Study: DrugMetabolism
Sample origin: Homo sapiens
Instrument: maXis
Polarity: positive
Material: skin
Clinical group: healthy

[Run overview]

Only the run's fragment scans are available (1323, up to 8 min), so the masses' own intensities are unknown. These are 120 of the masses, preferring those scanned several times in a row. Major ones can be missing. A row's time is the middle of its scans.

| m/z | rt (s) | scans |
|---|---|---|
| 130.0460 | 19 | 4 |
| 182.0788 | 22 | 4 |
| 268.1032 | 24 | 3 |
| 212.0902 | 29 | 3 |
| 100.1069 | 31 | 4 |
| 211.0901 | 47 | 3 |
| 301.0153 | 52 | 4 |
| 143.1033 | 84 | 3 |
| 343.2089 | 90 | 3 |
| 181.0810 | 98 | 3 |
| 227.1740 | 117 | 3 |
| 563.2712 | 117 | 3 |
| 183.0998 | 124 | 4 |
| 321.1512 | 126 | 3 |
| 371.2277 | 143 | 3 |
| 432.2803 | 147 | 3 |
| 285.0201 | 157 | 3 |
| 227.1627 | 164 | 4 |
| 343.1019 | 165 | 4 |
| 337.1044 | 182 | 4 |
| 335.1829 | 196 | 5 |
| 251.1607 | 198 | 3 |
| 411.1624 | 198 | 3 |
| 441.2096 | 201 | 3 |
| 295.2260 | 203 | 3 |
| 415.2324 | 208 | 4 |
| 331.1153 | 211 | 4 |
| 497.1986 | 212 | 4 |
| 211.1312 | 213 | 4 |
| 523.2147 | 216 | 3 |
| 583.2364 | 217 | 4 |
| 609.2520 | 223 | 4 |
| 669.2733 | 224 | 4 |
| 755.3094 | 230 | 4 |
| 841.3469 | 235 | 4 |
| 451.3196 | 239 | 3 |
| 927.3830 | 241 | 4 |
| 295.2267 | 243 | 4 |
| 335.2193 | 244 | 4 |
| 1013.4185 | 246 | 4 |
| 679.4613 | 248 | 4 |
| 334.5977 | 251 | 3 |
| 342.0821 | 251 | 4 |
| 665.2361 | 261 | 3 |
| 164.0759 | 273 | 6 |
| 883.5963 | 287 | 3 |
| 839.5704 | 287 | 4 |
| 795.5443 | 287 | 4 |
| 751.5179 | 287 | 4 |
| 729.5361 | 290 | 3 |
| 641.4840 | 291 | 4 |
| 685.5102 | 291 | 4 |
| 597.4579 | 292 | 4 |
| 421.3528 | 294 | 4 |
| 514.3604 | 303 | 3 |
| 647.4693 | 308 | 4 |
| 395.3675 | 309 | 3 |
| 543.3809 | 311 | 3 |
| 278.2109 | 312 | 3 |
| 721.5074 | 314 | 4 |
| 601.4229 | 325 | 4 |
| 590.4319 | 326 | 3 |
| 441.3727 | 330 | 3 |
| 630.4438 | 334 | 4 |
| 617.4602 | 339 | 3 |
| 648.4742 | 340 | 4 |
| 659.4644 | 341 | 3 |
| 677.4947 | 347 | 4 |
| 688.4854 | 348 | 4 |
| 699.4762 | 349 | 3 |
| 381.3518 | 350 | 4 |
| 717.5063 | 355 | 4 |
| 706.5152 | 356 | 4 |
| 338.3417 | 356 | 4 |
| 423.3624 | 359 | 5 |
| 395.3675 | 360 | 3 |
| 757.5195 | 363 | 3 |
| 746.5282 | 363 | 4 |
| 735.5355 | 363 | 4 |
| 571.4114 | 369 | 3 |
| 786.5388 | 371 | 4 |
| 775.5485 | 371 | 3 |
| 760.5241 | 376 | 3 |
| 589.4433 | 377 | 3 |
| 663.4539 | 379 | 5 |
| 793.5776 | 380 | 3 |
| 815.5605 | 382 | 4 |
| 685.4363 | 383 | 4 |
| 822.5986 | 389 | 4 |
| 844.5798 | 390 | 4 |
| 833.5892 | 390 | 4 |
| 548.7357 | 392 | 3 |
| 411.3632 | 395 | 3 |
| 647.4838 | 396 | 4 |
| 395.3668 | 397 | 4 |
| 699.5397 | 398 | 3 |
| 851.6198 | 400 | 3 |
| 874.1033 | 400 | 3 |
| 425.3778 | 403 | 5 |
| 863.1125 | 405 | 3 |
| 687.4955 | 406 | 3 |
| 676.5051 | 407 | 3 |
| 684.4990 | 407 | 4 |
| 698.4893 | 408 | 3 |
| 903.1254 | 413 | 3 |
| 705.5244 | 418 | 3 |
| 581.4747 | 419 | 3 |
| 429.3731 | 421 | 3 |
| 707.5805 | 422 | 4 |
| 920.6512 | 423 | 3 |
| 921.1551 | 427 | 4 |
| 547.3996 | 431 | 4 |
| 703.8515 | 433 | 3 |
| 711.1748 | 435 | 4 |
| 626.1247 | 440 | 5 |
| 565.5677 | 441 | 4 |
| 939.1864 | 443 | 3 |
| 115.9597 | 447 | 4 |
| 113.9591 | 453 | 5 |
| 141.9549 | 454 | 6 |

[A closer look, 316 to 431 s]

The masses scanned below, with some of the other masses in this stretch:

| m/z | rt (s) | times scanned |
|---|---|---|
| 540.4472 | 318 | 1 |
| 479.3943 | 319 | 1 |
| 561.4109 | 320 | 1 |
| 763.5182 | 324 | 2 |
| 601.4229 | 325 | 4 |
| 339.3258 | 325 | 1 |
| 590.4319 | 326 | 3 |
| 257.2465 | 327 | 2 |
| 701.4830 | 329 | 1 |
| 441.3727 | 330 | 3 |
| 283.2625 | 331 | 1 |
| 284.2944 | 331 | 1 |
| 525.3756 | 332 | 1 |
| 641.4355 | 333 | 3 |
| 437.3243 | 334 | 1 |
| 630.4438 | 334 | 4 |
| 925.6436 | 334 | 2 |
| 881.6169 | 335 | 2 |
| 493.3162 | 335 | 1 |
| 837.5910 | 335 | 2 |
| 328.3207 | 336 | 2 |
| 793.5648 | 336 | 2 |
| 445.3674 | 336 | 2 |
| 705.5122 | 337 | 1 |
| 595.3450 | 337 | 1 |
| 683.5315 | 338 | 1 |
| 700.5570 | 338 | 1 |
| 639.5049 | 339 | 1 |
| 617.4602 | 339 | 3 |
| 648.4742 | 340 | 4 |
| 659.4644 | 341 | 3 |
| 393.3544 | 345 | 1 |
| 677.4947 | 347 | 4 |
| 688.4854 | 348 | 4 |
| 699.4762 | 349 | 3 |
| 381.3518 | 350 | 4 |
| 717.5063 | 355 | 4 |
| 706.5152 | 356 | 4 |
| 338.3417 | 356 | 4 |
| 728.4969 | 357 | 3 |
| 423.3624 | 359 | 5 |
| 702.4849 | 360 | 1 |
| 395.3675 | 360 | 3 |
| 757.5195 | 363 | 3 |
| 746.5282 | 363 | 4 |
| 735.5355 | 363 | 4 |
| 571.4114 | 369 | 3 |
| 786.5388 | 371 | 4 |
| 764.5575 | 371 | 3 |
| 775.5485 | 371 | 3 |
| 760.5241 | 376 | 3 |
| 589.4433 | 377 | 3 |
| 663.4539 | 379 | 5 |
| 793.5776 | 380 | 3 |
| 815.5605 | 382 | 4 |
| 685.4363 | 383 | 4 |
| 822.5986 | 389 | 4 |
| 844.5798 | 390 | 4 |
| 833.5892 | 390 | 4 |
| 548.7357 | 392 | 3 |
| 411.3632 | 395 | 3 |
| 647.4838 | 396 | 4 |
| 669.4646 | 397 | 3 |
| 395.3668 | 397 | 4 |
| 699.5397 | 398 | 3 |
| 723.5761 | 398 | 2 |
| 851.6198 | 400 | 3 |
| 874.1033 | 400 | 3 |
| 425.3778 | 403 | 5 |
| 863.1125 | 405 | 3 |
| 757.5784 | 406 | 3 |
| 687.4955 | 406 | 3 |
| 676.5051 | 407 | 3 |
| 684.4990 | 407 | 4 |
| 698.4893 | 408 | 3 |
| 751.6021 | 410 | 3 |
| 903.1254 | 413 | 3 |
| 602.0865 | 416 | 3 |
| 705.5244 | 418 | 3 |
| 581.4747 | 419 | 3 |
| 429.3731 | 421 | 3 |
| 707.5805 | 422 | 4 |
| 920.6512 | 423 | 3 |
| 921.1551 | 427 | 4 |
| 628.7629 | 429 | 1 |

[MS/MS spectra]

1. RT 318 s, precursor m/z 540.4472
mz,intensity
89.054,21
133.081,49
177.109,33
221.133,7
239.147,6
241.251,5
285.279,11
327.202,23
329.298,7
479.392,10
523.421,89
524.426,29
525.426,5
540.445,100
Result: [M+NH4]+ of C28H58O8; a weak lead is CCCCCCCCCCCCCCOCCOCCOCCOCCOCCOCCOCCO or something close to it. (p = 0.62).
Peak formulas, by exact mass:
239.147: C10H23O6+
241.251: C16H33O+
285.279: C18H37O2+
327.202: C14H31O8+
479.392: C26H55O7+
523.421: C28H59O8+
540.445: precursor

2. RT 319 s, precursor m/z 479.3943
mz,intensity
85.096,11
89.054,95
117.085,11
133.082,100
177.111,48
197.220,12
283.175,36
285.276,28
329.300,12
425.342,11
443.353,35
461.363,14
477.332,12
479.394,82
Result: C26H55O7+; most likely C26H54O7 as [M+H]+. No structure assigned. Some main peaks are unassigned, so the spectrum may be mixed.

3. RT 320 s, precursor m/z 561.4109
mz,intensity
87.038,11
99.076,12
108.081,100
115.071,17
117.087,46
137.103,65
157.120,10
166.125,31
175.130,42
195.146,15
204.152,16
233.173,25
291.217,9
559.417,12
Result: Tentative composition C34H57O6+. A better scan would help confirm this. Some main peaks are unassigned, so the spectrum may be mixed.

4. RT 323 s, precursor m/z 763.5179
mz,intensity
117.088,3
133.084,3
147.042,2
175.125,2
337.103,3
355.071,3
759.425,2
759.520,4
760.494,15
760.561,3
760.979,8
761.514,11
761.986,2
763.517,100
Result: Tentative composition C42H77NaO8P+. Another ion of the same compound would help confirm this.

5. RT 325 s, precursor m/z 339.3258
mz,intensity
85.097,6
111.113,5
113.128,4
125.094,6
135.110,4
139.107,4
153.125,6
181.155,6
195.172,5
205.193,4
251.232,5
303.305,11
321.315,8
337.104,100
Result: Tentative composition C22H43O2+. Some main peaks are unassigned, so the spectrum may be mixed.

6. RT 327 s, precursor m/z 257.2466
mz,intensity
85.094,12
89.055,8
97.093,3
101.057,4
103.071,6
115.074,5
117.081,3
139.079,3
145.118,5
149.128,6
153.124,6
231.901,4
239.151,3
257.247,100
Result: No confident formula. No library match.

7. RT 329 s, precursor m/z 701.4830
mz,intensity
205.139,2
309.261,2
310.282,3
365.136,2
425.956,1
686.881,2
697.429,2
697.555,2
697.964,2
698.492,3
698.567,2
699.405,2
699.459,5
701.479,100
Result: Tentative composition C36H70NaO11+. A better scan would help confirm this.

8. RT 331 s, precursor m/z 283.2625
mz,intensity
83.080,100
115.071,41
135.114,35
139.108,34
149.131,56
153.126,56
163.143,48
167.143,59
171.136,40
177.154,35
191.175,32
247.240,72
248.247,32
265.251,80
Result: The ion is C18H35O2+. Some main peaks are unassigned, so the spectrum may be mixed.

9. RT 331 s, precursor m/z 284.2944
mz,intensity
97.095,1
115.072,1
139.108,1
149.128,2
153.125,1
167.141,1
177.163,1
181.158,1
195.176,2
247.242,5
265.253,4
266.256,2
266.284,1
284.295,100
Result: Tentative composition C18H38NO+.

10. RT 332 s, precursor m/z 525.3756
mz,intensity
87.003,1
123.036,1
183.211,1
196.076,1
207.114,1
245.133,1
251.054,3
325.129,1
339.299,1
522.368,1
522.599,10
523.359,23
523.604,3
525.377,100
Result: C28H54NaO7+; most likely C28H54O7 as [M+Na]+. No structure assigned.

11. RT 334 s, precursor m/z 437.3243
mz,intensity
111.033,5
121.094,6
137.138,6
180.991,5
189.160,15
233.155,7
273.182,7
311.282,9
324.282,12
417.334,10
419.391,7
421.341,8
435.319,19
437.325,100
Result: Tentative composition C24H46NaO5+. Another ion of the same compound would help confirm this.

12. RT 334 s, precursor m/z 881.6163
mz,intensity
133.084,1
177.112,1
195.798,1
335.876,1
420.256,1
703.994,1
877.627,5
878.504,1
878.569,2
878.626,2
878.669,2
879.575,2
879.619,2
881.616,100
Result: Tentative composition C44H90NaO15+. Another ion of the same compound would help confirm this.

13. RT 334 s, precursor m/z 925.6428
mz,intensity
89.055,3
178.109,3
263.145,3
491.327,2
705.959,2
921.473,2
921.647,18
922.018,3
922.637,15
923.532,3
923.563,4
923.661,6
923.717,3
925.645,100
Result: Tentative composition C46H94NaO16+. Another ion of the same compound would help confirm this.

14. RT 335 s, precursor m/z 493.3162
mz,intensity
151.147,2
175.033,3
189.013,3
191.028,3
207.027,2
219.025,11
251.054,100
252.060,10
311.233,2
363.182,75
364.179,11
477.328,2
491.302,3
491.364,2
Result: [M+H]+ of C28H44O7; best candidate, uncertain: Sinapic acid, CCCCC(CC)COC(=O)C(=Cc1cc(OC)c(O)c(OC)c1)C(=O)OCC(CC)CCCC. (p = 0.53).
Peak formulas, by exact mass:
251.054: C12H11O6+
363.182: C20H27O6+
Structure candidates for C28H44O7 [M+H]+, most likely first:
0.53 Sinapic acid, CCCCC(CC)COC(=O)C(=Cc1cc(OC)c(O)c(OC)c1)C(=O)OCC(CC)CCCC
0.25 CCCCCCCCOC(=O)C(=Cc1cc(OC)c(O)c(OC)c1)C(=O)OCCCCCCCC
0.22 not listed

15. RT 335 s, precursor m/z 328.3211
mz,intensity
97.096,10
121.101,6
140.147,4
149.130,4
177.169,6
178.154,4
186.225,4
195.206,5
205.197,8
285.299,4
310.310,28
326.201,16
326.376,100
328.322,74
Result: Tentative composition C20H42NO2+.

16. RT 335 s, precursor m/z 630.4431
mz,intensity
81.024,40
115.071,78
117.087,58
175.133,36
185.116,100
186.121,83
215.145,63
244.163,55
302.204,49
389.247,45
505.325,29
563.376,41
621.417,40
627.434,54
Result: Tentative composition C36H60N3O6+. The call may need more than this one scan.

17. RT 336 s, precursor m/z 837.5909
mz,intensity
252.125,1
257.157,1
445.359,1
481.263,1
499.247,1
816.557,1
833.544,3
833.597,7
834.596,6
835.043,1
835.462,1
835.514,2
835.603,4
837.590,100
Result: Tentative composition C42H86NaO14+. Another ion of the same compound would help confirm this.

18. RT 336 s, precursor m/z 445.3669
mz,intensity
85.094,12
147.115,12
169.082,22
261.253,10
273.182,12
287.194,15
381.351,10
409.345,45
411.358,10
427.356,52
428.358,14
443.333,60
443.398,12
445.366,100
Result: Tentative composition C29H49O3+.

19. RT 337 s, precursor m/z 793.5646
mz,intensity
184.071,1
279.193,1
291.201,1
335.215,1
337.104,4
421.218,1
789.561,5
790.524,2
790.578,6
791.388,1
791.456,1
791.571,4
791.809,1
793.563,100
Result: The ion is C40H82NaO13+. Another ion of the same compound would help confirm this.

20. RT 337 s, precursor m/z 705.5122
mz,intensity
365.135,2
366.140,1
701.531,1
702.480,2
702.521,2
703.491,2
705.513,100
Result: Tentative composition C36H74NaO11+. Another ion of the same compound would help confirm this.

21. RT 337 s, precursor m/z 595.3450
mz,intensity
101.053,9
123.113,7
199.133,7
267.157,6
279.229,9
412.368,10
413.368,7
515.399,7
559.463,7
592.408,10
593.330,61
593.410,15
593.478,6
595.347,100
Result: Tentative composition C30H52NaO10+. Another ion of the same compound would help confirm this.

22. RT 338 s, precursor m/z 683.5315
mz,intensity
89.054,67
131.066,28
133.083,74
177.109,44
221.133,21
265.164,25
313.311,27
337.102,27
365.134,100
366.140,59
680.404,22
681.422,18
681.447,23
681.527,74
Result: Tentative composition C36H75O11+. Some main peaks are unassigned, so the spectrum may be mixed.

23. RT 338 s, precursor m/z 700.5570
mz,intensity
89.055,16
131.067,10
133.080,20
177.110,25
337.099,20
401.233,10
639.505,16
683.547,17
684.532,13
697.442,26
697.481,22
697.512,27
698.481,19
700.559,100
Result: Tentative composition C36H78NO11+.

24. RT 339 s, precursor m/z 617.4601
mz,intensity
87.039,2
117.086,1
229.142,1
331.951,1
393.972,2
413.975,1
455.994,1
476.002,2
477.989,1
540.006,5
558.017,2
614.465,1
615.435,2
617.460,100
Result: Tentative composition C32H66NaO9+. Another ion of the same compound would help confirm this.

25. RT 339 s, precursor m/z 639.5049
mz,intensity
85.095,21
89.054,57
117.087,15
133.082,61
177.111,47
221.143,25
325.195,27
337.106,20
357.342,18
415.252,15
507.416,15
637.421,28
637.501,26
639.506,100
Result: Tentative composition C34H71O10+.

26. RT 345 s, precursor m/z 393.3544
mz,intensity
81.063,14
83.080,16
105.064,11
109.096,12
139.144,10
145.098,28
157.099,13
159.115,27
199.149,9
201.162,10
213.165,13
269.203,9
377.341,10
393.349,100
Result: The ion is C29H45+. A better scan would help confirm this.

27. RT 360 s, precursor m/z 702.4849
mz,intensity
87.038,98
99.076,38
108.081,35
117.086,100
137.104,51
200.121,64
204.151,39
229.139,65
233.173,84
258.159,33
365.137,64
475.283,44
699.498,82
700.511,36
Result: Fragments with one fitting formula: 108.081 C7H10N+. No confident formula. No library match.

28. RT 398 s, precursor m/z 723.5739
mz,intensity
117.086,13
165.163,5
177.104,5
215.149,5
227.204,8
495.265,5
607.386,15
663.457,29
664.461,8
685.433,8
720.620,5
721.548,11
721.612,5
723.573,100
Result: No confident formula. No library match.

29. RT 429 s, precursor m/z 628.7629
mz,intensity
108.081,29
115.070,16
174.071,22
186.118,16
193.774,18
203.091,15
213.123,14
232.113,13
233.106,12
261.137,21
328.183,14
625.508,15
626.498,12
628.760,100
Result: Fragments with one fitting formula: 108.081 C7H10N+. No confident formula. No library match.

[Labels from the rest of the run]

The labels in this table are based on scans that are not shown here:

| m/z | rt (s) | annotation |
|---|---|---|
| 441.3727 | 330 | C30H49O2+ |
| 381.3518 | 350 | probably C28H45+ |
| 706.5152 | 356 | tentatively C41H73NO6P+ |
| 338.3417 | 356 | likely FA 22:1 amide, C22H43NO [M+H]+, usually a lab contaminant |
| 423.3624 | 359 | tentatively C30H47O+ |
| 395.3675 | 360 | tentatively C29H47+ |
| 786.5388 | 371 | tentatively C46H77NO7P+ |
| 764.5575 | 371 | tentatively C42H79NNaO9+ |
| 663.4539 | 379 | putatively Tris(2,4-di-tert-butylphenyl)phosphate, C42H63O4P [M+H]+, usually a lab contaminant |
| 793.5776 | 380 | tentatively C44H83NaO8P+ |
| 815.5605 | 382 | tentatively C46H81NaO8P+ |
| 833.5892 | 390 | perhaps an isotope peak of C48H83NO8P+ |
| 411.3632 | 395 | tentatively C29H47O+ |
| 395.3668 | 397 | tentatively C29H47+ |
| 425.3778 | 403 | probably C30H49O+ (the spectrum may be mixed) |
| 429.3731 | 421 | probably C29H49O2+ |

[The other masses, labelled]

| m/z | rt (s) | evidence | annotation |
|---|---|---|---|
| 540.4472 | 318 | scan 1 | tentatively CCCCCCCCCCCCCCOCCOCCOCCOCCOCCOCCOCCO or an isomer, C28H58O8 [M+NH4]+, usually a lab contaminant |
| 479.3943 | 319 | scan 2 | probably C26H54O7 [M+H]+ (the spectrum may be mixed), in a PEG-type series, so probably a contaminant |
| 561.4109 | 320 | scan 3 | tentatively C34H57O6+ (the spectrum may be mixed) |
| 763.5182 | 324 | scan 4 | tentatively C42H77NaO8P+ |
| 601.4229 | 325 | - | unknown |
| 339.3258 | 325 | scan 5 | tentatively C22H43O2+ (the spectrum may be mixed) |
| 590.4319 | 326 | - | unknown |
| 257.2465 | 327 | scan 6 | unknown |
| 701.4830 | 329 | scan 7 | tentatively C36H70NaO11+, in a PEG-type series, so probably a contaminant |
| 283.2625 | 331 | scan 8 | probably C18H35O2+ (the spectrum may be mixed) |
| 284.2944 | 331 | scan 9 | tentatively C18H38NO+ |
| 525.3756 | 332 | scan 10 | probably C28H54O7 [M+Na]+, in a PEG-type series, so probably a contaminant |
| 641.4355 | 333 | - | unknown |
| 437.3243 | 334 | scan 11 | tentatively C24H46NaO5+ |
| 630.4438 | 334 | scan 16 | tentatively C36H60N3O6+ |
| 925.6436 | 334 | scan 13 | tentatively C46H94NaO16+ |
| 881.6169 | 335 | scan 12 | tentatively C44H90NaO15+ |
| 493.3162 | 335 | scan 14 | tentatively Sinapic acid, C28H44O7 [M+H]+, usually a lab contaminant |
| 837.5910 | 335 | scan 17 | tentatively C42H86NaO14+ |
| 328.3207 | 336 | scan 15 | tentatively C20H42NO2+ |
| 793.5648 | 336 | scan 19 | probably C40H82NaO13+ |
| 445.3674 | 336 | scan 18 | tentatively C29H49O3+ |
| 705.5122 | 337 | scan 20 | tentatively C36H74NaO11+ |
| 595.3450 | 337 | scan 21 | tentatively C30H52NaO10+ |
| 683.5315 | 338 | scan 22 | tentatively C36H75O11+ (the spectrum may be mixed) |
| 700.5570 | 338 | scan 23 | tentatively C36H78NO11+ |
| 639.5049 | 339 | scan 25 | tentatively C34H71O10+ |
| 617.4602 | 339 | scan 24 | tentatively C32H66NaO9+ |
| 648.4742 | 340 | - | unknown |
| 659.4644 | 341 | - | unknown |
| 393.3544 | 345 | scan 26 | probably C29H45+ |
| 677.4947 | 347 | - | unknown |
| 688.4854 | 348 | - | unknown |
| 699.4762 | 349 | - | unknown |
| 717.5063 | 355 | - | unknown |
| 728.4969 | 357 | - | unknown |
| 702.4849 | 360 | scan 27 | unknown |
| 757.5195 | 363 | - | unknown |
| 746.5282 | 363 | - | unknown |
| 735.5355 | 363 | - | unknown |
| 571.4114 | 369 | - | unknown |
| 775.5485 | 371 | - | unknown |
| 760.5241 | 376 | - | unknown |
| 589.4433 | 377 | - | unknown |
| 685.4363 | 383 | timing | probably [M+Na]+ of the molecule that gives 663.4539 (putatively Tris(2,4-di-tert-butylphenyl)phosphate), usually a lab contaminant |
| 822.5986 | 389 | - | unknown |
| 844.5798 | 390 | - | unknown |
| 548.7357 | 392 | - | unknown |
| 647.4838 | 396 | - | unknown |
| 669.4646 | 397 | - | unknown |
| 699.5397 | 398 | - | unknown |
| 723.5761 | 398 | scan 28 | unknown |
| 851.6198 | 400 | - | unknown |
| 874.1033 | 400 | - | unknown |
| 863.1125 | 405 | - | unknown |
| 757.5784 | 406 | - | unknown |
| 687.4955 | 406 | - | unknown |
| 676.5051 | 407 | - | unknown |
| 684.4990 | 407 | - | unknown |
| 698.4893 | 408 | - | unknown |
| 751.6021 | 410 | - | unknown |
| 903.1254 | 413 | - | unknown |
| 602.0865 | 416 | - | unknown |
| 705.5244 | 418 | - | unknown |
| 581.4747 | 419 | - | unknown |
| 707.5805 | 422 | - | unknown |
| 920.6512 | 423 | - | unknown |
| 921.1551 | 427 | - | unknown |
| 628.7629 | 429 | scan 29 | unknown |

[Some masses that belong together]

- At 379 s, 2 masses probably come from one molecule, putatively Tris(2,4-di-tert-butylphenyl)phosphate (C42H63O4P), usually a lab contaminant: 663.4539 [M+H]+ and 685.4363 [M+Na]+.